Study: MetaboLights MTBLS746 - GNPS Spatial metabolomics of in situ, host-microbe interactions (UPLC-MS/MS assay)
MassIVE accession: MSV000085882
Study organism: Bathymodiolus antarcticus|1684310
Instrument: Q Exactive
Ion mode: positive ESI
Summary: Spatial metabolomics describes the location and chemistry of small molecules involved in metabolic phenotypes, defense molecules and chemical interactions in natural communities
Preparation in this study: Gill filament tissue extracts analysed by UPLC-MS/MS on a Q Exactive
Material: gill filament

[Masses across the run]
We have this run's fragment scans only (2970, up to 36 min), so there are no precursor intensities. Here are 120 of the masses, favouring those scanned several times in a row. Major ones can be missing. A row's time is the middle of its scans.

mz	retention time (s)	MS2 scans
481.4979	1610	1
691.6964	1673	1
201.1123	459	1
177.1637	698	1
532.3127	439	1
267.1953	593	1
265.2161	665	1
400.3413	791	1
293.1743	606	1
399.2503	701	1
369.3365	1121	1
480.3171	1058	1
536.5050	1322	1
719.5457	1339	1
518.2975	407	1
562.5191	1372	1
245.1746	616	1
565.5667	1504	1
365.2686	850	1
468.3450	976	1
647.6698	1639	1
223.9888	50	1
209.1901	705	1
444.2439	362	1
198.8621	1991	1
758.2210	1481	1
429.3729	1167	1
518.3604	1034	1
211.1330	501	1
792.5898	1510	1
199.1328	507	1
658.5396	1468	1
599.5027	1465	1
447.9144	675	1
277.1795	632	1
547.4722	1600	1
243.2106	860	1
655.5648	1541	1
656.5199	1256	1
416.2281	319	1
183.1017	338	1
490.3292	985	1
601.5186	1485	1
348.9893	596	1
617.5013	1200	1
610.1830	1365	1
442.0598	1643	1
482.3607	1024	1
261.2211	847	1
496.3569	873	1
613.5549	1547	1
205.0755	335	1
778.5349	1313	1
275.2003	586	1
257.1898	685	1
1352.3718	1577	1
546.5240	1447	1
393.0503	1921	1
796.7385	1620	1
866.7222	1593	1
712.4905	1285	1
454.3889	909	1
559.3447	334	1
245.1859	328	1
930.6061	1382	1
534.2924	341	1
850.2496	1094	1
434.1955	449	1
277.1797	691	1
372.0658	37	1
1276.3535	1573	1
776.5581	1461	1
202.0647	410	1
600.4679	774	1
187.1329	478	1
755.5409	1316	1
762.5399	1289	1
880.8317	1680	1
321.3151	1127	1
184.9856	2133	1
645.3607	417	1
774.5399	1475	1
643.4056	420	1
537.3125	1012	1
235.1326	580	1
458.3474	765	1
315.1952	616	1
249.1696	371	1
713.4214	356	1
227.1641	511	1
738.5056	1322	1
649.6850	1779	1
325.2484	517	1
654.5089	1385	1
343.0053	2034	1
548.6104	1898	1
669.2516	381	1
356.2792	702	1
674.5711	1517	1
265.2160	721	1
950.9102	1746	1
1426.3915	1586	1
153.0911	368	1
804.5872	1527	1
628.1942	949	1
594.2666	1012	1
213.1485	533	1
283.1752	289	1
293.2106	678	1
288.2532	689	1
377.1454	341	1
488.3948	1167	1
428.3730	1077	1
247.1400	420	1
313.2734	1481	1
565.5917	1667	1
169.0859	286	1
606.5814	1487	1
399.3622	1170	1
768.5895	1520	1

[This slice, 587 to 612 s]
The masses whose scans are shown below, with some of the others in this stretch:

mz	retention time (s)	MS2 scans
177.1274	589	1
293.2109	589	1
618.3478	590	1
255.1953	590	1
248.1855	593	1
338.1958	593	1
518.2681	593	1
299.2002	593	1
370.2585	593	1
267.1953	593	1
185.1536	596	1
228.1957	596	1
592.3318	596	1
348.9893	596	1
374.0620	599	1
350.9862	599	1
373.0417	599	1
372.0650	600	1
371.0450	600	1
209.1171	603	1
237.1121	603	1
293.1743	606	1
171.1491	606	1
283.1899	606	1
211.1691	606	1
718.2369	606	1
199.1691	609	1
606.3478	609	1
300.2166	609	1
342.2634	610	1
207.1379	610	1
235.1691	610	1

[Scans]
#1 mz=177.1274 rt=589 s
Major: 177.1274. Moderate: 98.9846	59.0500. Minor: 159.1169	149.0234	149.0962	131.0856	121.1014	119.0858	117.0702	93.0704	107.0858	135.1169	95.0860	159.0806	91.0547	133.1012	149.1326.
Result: Composition C12H17O+; not identified further. Estimated probability 0.98.
Annotated peaks:
59.0500: C3H7O+
91.0547: C7H7+ loss of C5H10O
93.0704: C7H9+ loss of C5H8O
95.0860: C7H11+ loss of C5H6O
107.0858: C8H11+ loss of C4H6O
117.0702: C9H9+ loss of C3H8O
119.0858: C9H11+ loss of C3H6O
121.1014: C9H13+ loss of C3H4O
131.0856: C10H11+ loss of C2H6O
133.1012: C10H13+ loss of C2H4O
135.1169: C10H15+ loss of C2H2O
149.0962: C10H13O+ loss of C2H4
149.1326: C11H17+ loss of CO
159.1169: C12H15+ loss of H2O
177.1274: C12H17O+ precursor

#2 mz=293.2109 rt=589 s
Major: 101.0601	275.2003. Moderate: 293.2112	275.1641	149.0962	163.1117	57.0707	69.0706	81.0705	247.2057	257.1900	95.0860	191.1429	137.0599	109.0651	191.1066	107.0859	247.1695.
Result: Composition C18H29O3+; not identified further. Estimated probability 0.99.
Annotated peaks:
57.0707: C4H9+
69.0706: C5H9+
81.0705: C6H9+
95.0860: C7H11+
101.0601: C5H9O2+
107.0859: C8H11+
109.0651: C7H9O+
137.0599: C8H9O2+
149.0962: C10H13O+
163.1117: C11H15O+
191.1066: C12H15O2+
191.1429: C13H19O+
247.1695: C16H23O2+ loss of C2H6O
247.2057: C17H27O+ loss of CH2O2
257.1900: C18H25O+ loss of 2 H2O
293.2112: C18H29O3+ precursor

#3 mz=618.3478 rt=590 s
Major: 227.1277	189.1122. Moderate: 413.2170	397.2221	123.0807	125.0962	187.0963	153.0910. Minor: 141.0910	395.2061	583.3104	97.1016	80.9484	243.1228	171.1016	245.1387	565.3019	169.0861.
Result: Fragments with one fitting formula: 171.1016 C9H15O3+, 141.0910 C8H13O2+, 125.0962 C8H13O+, 123.0807 C8H11O+, 97.1016 C7H13+.

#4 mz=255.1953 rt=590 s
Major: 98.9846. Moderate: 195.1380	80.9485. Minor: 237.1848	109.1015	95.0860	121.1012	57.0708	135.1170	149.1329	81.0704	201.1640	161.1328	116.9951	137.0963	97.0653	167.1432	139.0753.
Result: Composition C15H27O3+; not identified further. Some main peaks are unassigned, so the spectrum may be mixed.

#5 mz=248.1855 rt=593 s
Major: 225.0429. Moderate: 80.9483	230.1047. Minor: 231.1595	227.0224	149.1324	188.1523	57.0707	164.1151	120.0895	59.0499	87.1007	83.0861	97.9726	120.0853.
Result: Likely siloxane background ion. Estimated probability 0.95.

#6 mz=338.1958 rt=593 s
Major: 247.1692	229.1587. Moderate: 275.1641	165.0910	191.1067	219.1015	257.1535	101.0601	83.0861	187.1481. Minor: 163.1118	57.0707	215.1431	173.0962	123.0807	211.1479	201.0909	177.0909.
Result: Likely formula C18H24O5 ([M+NH4]+, ion C18H28NO5+). Estimated probability 0.82.
Annotated peaks:
57.0707: C4H9+
83.0861: C6H11+
101.0601: C5H9O2+
123.0807: C8H11O+
163.1118: C11H15O+
165.0910: C10H13O2+
173.0962: C12H13O+
177.0909: C11H13O2+
187.1481: C14H19+
191.1067: C12H15O2+
211.1479: C16H19+
215.1431: C15H19O+
219.1015: C13H15O3+
229.1587: C16H21O+
247.1692: C16H23O2+ loss of C2H5NO3
257.1535: C17H21O2+
275.1641: C17H23O3+ loss of CH5NO2

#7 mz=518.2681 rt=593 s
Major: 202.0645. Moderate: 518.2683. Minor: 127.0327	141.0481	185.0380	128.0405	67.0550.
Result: Tentative formulas, best first: C27H40N3O5S+, score 0.47.

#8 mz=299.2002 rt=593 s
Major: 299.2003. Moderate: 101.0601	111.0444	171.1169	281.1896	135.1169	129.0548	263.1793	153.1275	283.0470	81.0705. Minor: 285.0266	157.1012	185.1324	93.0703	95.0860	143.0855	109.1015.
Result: Composition C20H27O2+; not identified further. Estimated probability 1.00.
Annotated peaks:
81.0705: C6H9+
93.0703: C7H9+
95.0860: C7H11+
101.0601: C5H9O2+
109.1015: C8H13+
111.0444: C6H7O2+
135.1169: C10H15+
143.0855: C11H11+
153.1275: C10H17O+
157.1012: C12H13+
171.1169: C13H15+
185.1324: C14H17+
263.1793: C20H23+ loss of 2 H2O
299.2003: C20H27O2+ precursor

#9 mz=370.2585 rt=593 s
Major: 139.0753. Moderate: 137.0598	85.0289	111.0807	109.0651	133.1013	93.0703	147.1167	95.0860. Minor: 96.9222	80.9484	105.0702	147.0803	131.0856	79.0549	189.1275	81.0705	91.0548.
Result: Likely formula C20H32O5 ([M+NH4]+, ion C20H36NO5+). Estimated probability 0.93.
Ranked candidates for C20H32O5 [M+NH4]+:
CCCCCC=CC=CC1CC(C(O)CC=CCCCC(=O)O)OO1 (8%)
other (92%)
Annotated peaks:
79.0549: C6H7+
81.0705: C6H9+
85.0289: C4H5O2+
91.0548: C7H7+
93.0703: C7H9+
95.0860: C7H11+
105.0702: C8H9+
109.0651: C7H9O+
111.0807: C7H11O+
131.0856: C10H11+
133.1013: C10H13+
137.0598: C8H9O2+
139.0753: C8H11O2+
147.0803: C10H11O+
147.1167: C11H15+
189.1275: C13H17O+

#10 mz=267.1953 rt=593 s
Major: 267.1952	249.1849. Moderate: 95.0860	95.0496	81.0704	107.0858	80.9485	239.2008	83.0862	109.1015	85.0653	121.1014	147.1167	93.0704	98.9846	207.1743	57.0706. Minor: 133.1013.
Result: Composition C16H27O3+; not identified further. Estimated probability 1.00.
Annotated peaks:
57.0706: C4H9+
81.0704: C6H9+
83.0862: C6H11+
85.0653: C5H9O+
93.0704: C7H9+
95.0496: C6H7O+
95.0860: C7H11+
107.0858: C8H11+
109.1015: C8H13+
121.1014: C9H13+
133.1013: C10H13+
147.1167: C11H15+
207.1743: C14H23O+ loss of C2H4O2
239.2008: C15H27O2+ loss of CO
249.1849: C16H25O2+ loss of H2O
267.1952: C16H27O3+ precursor

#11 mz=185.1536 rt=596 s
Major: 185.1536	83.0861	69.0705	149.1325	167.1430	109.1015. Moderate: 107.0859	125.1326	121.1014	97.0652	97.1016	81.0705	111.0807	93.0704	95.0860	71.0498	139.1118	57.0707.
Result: Likely delta-Undecalactone, CCCCCCC1CCCC(=O)O1 or a close isomer (C11H20O2, [M+H]+). Estimated probability 0.79.
Ranked candidates:
delta-Undecalactone, CCCCCCC1CCCC(=O)O1 as [M+H]+ (31%)
11-hydroxyundecanoic acid, O=C(O)CCCCCCCCCCO as [M+H-H2O]+ (6%)
CCCCCCC1(C)CCC(=O)O1 as [M+H]+ (4%)
other (59%)
Annotated peaks:
57.0707: C4H9+
69.0705: C5H9+
71.0498: C4H7O+
81.0705: C6H9+
83.0861: C6H11+
93.0704: C7H9+
95.0860: C7H11+ loss of C4H10O2
97.0652: C6H9O+ loss of C5H12O
97.1016: C7H13+ loss of C4H8O2
107.0859: C8H11+
109.1015: C8H13+ loss of C3H8O2
111.0807: C7H11O+ loss of C4H10O
121.1014: C9H13+
125.1326: C9H17+ loss of C2H4O2
139.1118: C9H15O+ loss of C2H6O
149.1325: C11H17+ loss of 2 H2O
167.1430: C11H19O+ loss of H2O
185.1536: C11H21O2+ precursor

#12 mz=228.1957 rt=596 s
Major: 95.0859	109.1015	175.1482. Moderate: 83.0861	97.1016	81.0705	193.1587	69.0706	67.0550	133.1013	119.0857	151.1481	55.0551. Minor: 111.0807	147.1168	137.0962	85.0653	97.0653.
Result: Composition C13H26NO2+; not identified further. Estimated probability 1.00. Class: Fatty Acyls.
Annotated peaks:
55.0551: C4H7+
67.0550: C5H7+
69.0706: C5H9+
81.0705: C6H9+
83.0861: C6H11+
85.0653: C5H9O+
95.0859: C7H11+
97.0653: C6H9O+
97.1016: C7H13+
109.1015: C8H13+
111.0807: C7H11O+
119.0857: C9H11+
133.1013: C10H13+
147.1168: C11H15+
151.1481: C11H19+ loss of C2H7NO2
175.1482: C13H19+ loss of 2 H2O + NH3
193.1587: C13H21O+ loss of H2O + NH3

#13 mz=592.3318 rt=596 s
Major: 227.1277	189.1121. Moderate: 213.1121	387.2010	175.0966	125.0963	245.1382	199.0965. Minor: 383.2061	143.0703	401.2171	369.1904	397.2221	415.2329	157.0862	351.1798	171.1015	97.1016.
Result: Tentative composition C28H50NO12+.
Annotated peaks:
97.1016: C7H13+
125.0963: C8H13O+
143.0703: C7H11O3+
157.0862: C8H13O3+
171.1015: C9H15O3+
175.0966: C8H15O4+
189.1121: C9H17O4+
199.0965: C10H15O4+
213.1121: C11H17O4+
227.1277: C12H19O4+
245.1382: C12H21O5+
397.2221: C21H33O7+
401.2171: C20H33O8+
415.2329: C21H35O8+

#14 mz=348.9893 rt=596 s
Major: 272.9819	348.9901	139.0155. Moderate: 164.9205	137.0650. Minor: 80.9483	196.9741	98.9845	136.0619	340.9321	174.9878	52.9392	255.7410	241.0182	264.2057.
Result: [M+Na]+ of C9H18Cl3O4P; best candidate, uncertain: Tris(1-chloro-2-propyl)phosphate, CC(CCl)OP(=O)(OC(C)CCl)OC(C)CCl.

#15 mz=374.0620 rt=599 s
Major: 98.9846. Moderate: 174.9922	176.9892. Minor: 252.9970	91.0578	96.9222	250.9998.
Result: Tentative formulas, best first: C12H18NNaO9P+, score 0.09.

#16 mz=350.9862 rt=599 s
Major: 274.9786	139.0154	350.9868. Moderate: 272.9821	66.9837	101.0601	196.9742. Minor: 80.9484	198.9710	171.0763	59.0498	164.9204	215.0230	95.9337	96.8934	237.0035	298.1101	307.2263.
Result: Likely inorganic or metal-containing ion. Estimated probability 0.80.

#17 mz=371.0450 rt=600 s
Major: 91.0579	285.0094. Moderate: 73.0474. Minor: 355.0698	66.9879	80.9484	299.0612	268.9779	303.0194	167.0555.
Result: Likely siloxane background ion. Estimated probability 0.95.

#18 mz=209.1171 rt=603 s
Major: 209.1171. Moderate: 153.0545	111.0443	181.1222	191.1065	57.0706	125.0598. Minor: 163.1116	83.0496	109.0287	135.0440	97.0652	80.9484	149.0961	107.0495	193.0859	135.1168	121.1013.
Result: Composition C12H17O3+; not identified further. Estimated probability 1.00.
Annotated peaks:
57.0706: C4H9+
83.0496: C5H7O+
97.0652: C6H9O+
107.0495: C7H7O+
109.0287: C6H5O2+
111.0443: C6H7O2+ loss of C6H10O
121.1013: C9H13+ loss of C3H4O3
125.0598: C7H9O2+ loss of C5H8O
135.0440: C8H7O2+ loss of C4H10O
135.1168: C10H15+ loss of C2H2O3
149.0961: C10H13O+ loss of C2H4O2
153.0545: C8H9O3+ loss of C4H8
163.1116: C11H15O+ loss of CH2O2
181.1222: C11H17O2+ loss of CO
191.1065: C12H15O2+ loss of H2O
193.0859: C11H13O3+ loss of CH4
209.1171: C12H17O3+ precursor

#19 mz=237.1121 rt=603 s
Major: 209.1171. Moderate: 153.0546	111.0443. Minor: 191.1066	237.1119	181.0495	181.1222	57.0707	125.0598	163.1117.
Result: Composition C13H17O4+; not identified further. Estimated probability 0.99.
Ranked candidates for C13H16O4 [M+H]+:
CC1(C)CC(=O)C2=C(C1)OC1OC(=O)CC21C (7%)
CC1(C)CC(=O)C2=C(C1)OC1(CCC(=O)O1)C2 (6%)
other (87%)
Annotated peaks:
57.0707: C4H9+
111.0443: C6H7O2+
153.0546: C8H9O3+ loss of C5H8O
181.0495: C9H9O4+ loss of C4H8
181.1222: C11H17O2+ loss of C2O2
191.1066: C12H15O2+ loss of CH2O2
209.1171: C12H17O3+ loss of CO
237.1119: C13H17O4+ precursor

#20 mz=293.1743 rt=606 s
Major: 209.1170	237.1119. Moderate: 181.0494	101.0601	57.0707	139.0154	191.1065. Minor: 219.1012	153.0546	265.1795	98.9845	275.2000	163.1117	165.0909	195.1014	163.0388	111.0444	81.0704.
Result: Likely formula C17H24O4 ([M+H]+, ion C17H25O4+). Estimated probability 0.80.
Annotated peaks:
57.0707: C4H9+
101.0601: C5H9O2+
153.0546: C8H9O3+
163.1117: C11H15O+
165.0909: C10H13O2+
181.0494: C9H9O4+
191.1065: C12H15O2+
209.1170: C12H17O3+ loss of C5H8O
219.1012: C13H15O3+ loss of C4H10O
237.1119: C13H17O4+ loss of C4H8

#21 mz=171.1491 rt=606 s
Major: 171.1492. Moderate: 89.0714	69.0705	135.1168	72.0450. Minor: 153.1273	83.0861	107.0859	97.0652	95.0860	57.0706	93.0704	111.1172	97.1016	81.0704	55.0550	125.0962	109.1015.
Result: [M+H]+ of C9H18N2O; a weak lead is 3-Cyclohexyl-1,1-dimethylurea, CN(C)C(=O)NC1CCCCC1 or something close to it. Estimated probability 0.53.
Ranked candidates for C9H18N2O [M+H]+:
3-Cyclohexyl-1,1-dimethylurea, CN(C)C(=O)NC1CCCCC1 (29%)
other (71%)
Annotated peaks:
55.0550: C4H7+
57.0706: C4H9+
69.0705: C5H9+
72.0450: C3H6NO+ loss of C6H13N
81.0704: C6H9+ loss of C3H10N2O
83.0861: C6H11+ loss of C3H8N2O
89.0714: C3H9N2O+ loss of C6H10
93.0704: C7H9+
95.0860: C7H11+ loss of C2H8N2O
97.0652: C6H9O+ loss of C3H10N2
97.1016: C7H13+ loss of C2H6N2O
107.0859: C8H11+
109.1015: C8H13+ loss of CH6N2O
111.1172: C8H15+ loss of CH4N2O
125.0962: C8H13O+ loss of CH6N2
171.1492: C9H19N2O+ precursor

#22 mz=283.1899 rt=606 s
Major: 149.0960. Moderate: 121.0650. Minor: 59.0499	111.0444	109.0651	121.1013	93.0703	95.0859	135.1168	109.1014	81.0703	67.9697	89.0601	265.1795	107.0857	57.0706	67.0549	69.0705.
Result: Likely formula C16H26O4 ([M+H]+, ion C16H27O4+). Estimated probability 0.95.
Annotated peaks:
59.0499: C3H7O+
81.0703: C6H9+
93.0703: C7H9+
95.0859: C7H11+
109.0651: C7H9O+
109.1014: C8H13+
111.0444: C6H7O2+
121.0650: C8H9O+
121.1013: C9H13+
135.1168: C10H15+
149.0960: C10H13O+

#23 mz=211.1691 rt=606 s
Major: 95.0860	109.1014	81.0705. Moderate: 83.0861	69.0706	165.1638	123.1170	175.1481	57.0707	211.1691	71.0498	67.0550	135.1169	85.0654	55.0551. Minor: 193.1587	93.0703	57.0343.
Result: Probably FA 13:1;O, C13H24O3, as [M+H-H2O]+. Estimated probability 0.72.
Annotated peaks:
55.0551: C4H7+
57.0343: C3H5O+
57.0707: C4H9+
67.0550: C5H7+
69.0706: C5H9+
71.0498: C4H7O+
81.0705: C6H9+
83.0861: C6H11+
85.0654: C5H9O+
93.0703: C7H9+
95.0860: C7H11+
109.1014: C8H13+
123.1170: C9H15+ loss of C4H8O2
135.1169: C10H15+ loss of C3H8O2
165.1638: C12H21+ loss of CH2O2
175.1481: C13H19+ loss of 2 H2O
193.1587: C13H21O+ loss of H2O
211.1691: C13H23O2+ precursor

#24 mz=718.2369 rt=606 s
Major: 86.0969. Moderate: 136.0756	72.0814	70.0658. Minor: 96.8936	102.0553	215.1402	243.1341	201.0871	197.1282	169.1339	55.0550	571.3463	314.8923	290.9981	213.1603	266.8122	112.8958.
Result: Fragments with one fitting formula: 169.1339 C9H17N2O+, 136.0756 C8H10NO+, 102.0553 C4H8NO2+, 86.0969 C5H12N+, 72.0814 C4H10N+, 70.0658 C4H8N+.

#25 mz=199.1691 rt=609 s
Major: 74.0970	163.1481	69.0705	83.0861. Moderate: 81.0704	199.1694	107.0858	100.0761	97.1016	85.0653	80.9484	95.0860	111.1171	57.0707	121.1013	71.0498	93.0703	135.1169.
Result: Composition C12H23O2+; not identified further. Estimated probability 1.00.
Annotated peaks:
57.0707: C4H9+
69.0705: C5H9+
71.0498: C4H7O+
81.0704: C6H9+
83.0861: C6H11+
85.0653: C5H9O+
93.0703: C7H9+
95.0860: C7H11+
97.1016: C7H13+
107.0858: C8H11+
111.1171: C8H15+ loss of C4H8O2
121.1013: C9H13+
135.1169: C10H15+
163.1481: C12H19+ loss of 2 H2O
199.1694: C12H23O2+ precursor

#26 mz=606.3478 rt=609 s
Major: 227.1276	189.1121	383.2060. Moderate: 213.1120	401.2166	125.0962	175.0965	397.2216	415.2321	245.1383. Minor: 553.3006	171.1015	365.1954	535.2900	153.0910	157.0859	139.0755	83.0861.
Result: Tentative composition C29H52NO12+.
Annotated peaks:
83.0861: C6H11+
125.0962: C8H13O+
139.0755: C8H11O2+
153.0910: C9H13O2+
157.0859: C8H13O3+
171.1015: C9H15O3+
175.0965: C8H15O4+
189.1121: C9H17O4+
213.1120: C11H17O4+
227.1276: C12H19O4+
245.1383: C12H21O5+
535.2900: C29H43O9+
553.3006: C29H45O10+ loss of 2 H2O + NH3

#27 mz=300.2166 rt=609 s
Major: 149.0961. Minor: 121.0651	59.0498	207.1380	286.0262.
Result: Elutes with scan 22, and together they fit one molecule, C16H26O4, as [M+H]+ there and [M+NH4]+ here. The ion is then C16H30NO4+.
Annotated peaks:
59.0498: C3H7O+
121.0651: C8H9O+
149.0961: C10H13O+

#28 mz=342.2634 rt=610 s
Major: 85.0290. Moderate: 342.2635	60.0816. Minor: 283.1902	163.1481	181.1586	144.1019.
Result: [M+H]+ of CAR 12:1, C19H35NO4 (rule-based lipid annotation).
Annotated peaks:
60.0816: C3H10N+
85.0290: C4H5O2+
163.1481: C12H19+
181.1586: C12H21O+
342.2635: C19H36NO4+ precursor

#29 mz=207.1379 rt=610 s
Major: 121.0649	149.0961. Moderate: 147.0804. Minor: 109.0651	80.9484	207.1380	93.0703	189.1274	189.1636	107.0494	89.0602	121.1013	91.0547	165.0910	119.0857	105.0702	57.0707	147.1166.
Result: Composition C13H19O2+; not identified further. Estimated probability 0.99.
Annotated peaks:
91.0547: C7H7+
93.0703: C7H9+
107.0494: C7H7O+
109.0651: C7H9O+ loss of C6H10O
119.0857: C9H11+ loss of C4H8O2
121.0649: C8H9O+ loss of C5H10O
121.1013: C9H13+ loss of C4H6O2
147.0804: C10H11O+ loss of C3H8O
149.0961: C10H13O+ loss of C3H6O
165.0910: C10H13O2+ loss of C3H6
189.1274: C13H17O+ loss of H2O
207.1380: C13H19O2+ precursor

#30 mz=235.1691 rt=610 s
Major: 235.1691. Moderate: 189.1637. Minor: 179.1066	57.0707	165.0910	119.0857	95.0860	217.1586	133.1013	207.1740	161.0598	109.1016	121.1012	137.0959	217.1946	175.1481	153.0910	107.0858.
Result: Likely formula C15H22O2 ([M+H]+, ion C15H23O2+). Estimated probability 0.85.
Ranked candidates for C15H22O2 [M+H]+:
Valerenic acid, CC(=CC1CCC(C)C2CCC(C)=C12)C(=O)O (48%)
C=C1C2CCC3(C2)C(C(=O)O)CCC3C1(C)C (10%)
Bakkenolide A, C=C1COC(=O)C12CC1CCCC(C)C1(C)C2 (6%)
Zizanoic acid, C=C1C2CCC(C(=O)O)C23CCC(C3)C1(C)C (5%)
CC1(C)CC2(C)CC=CC23C(C(=O)O)CCC13 (4%)
other (27%)
Annotated peaks:
57.0707: C4H9+
95.0860: C7H11+
107.0858: C8H11+
109.1016: C8H13+
119.0857: C9H11+
121.1012: C9H13+
133.1013: C10H13+
137.0959: C9H13O+ loss of C6H10O
153.0910: C9H13O2+ loss of C6H10
165.0910: C10H13O2+ loss of C5H10
175.1481: C13H19+ loss of C2H4O2
179.1066: C11H15O2+ loss of C4H8
189.1637: C14H21+ loss of CH2O2
207.1740: C14H23O+ loss of CO
217.1586: C15H21O+ loss of H2O
235.1691: C15H23O2+ precursor

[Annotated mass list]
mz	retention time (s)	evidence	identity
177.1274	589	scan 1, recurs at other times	C12H17O+ (perhaps background, or a peak's tail)
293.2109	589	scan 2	C18H29O3+
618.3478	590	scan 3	unassigned
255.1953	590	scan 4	probably C15H27O3+ (the spectrum may be mixed)
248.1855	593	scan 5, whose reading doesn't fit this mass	unassigned
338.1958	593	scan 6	probably C18H24O5 [M+NH4]+
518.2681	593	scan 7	unassigned
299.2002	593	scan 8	C20H27O2+
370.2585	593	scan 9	probably C20H32O5 [M+NH4]+
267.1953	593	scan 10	C16H27O3+
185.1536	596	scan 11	likely delta-Undecalactone or an isomer, C11H20O2 [M+H]+
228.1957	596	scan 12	C13H26NO2+
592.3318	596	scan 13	tentatively C28H50NO12+
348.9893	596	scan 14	tentatively Tris(1-chloro-2-propyl)phosphate, C9H18Cl3O4P [M+Na]+, usually a lab contaminant
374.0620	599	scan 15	unassigned
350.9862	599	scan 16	probably an inorganic or metal-containing ion
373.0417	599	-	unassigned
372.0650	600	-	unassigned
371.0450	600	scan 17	probably a siloxane background ion
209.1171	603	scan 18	C12H17O3+
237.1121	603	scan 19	C13H17O4+
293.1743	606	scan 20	probably C17H24O4 [M+H]+
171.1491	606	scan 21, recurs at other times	tentatively 3-Cyclohexyl-1,1-dimethylurea or an isomer, C9H18N2O [M+H]+ (perhaps background, or a peak's tail)
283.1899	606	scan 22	probably C16H26O4 [M+H]+
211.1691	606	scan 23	likely FA 13:1;O, C13H24O3 [M+H-H2O]+
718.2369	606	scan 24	unassigned
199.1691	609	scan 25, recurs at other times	C12H23O2+ (perhaps background, or a peak's tail)
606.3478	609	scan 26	tentatively C29H52NO12+
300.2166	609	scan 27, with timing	probably [M+NH4]+ of the molecule that gives 283.1899 (C16H26O4)
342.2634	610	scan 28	CAR 12:1, C19H35NO4 [M+H]+
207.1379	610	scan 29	C13H19O2+
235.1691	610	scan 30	probably C15H22O2 [M+H]+

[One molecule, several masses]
- At 606 s, 2 masses probably come from one molecule, C16H26O4: 283.1899 [M+H]+ and 300.2166 [M+NH4]+.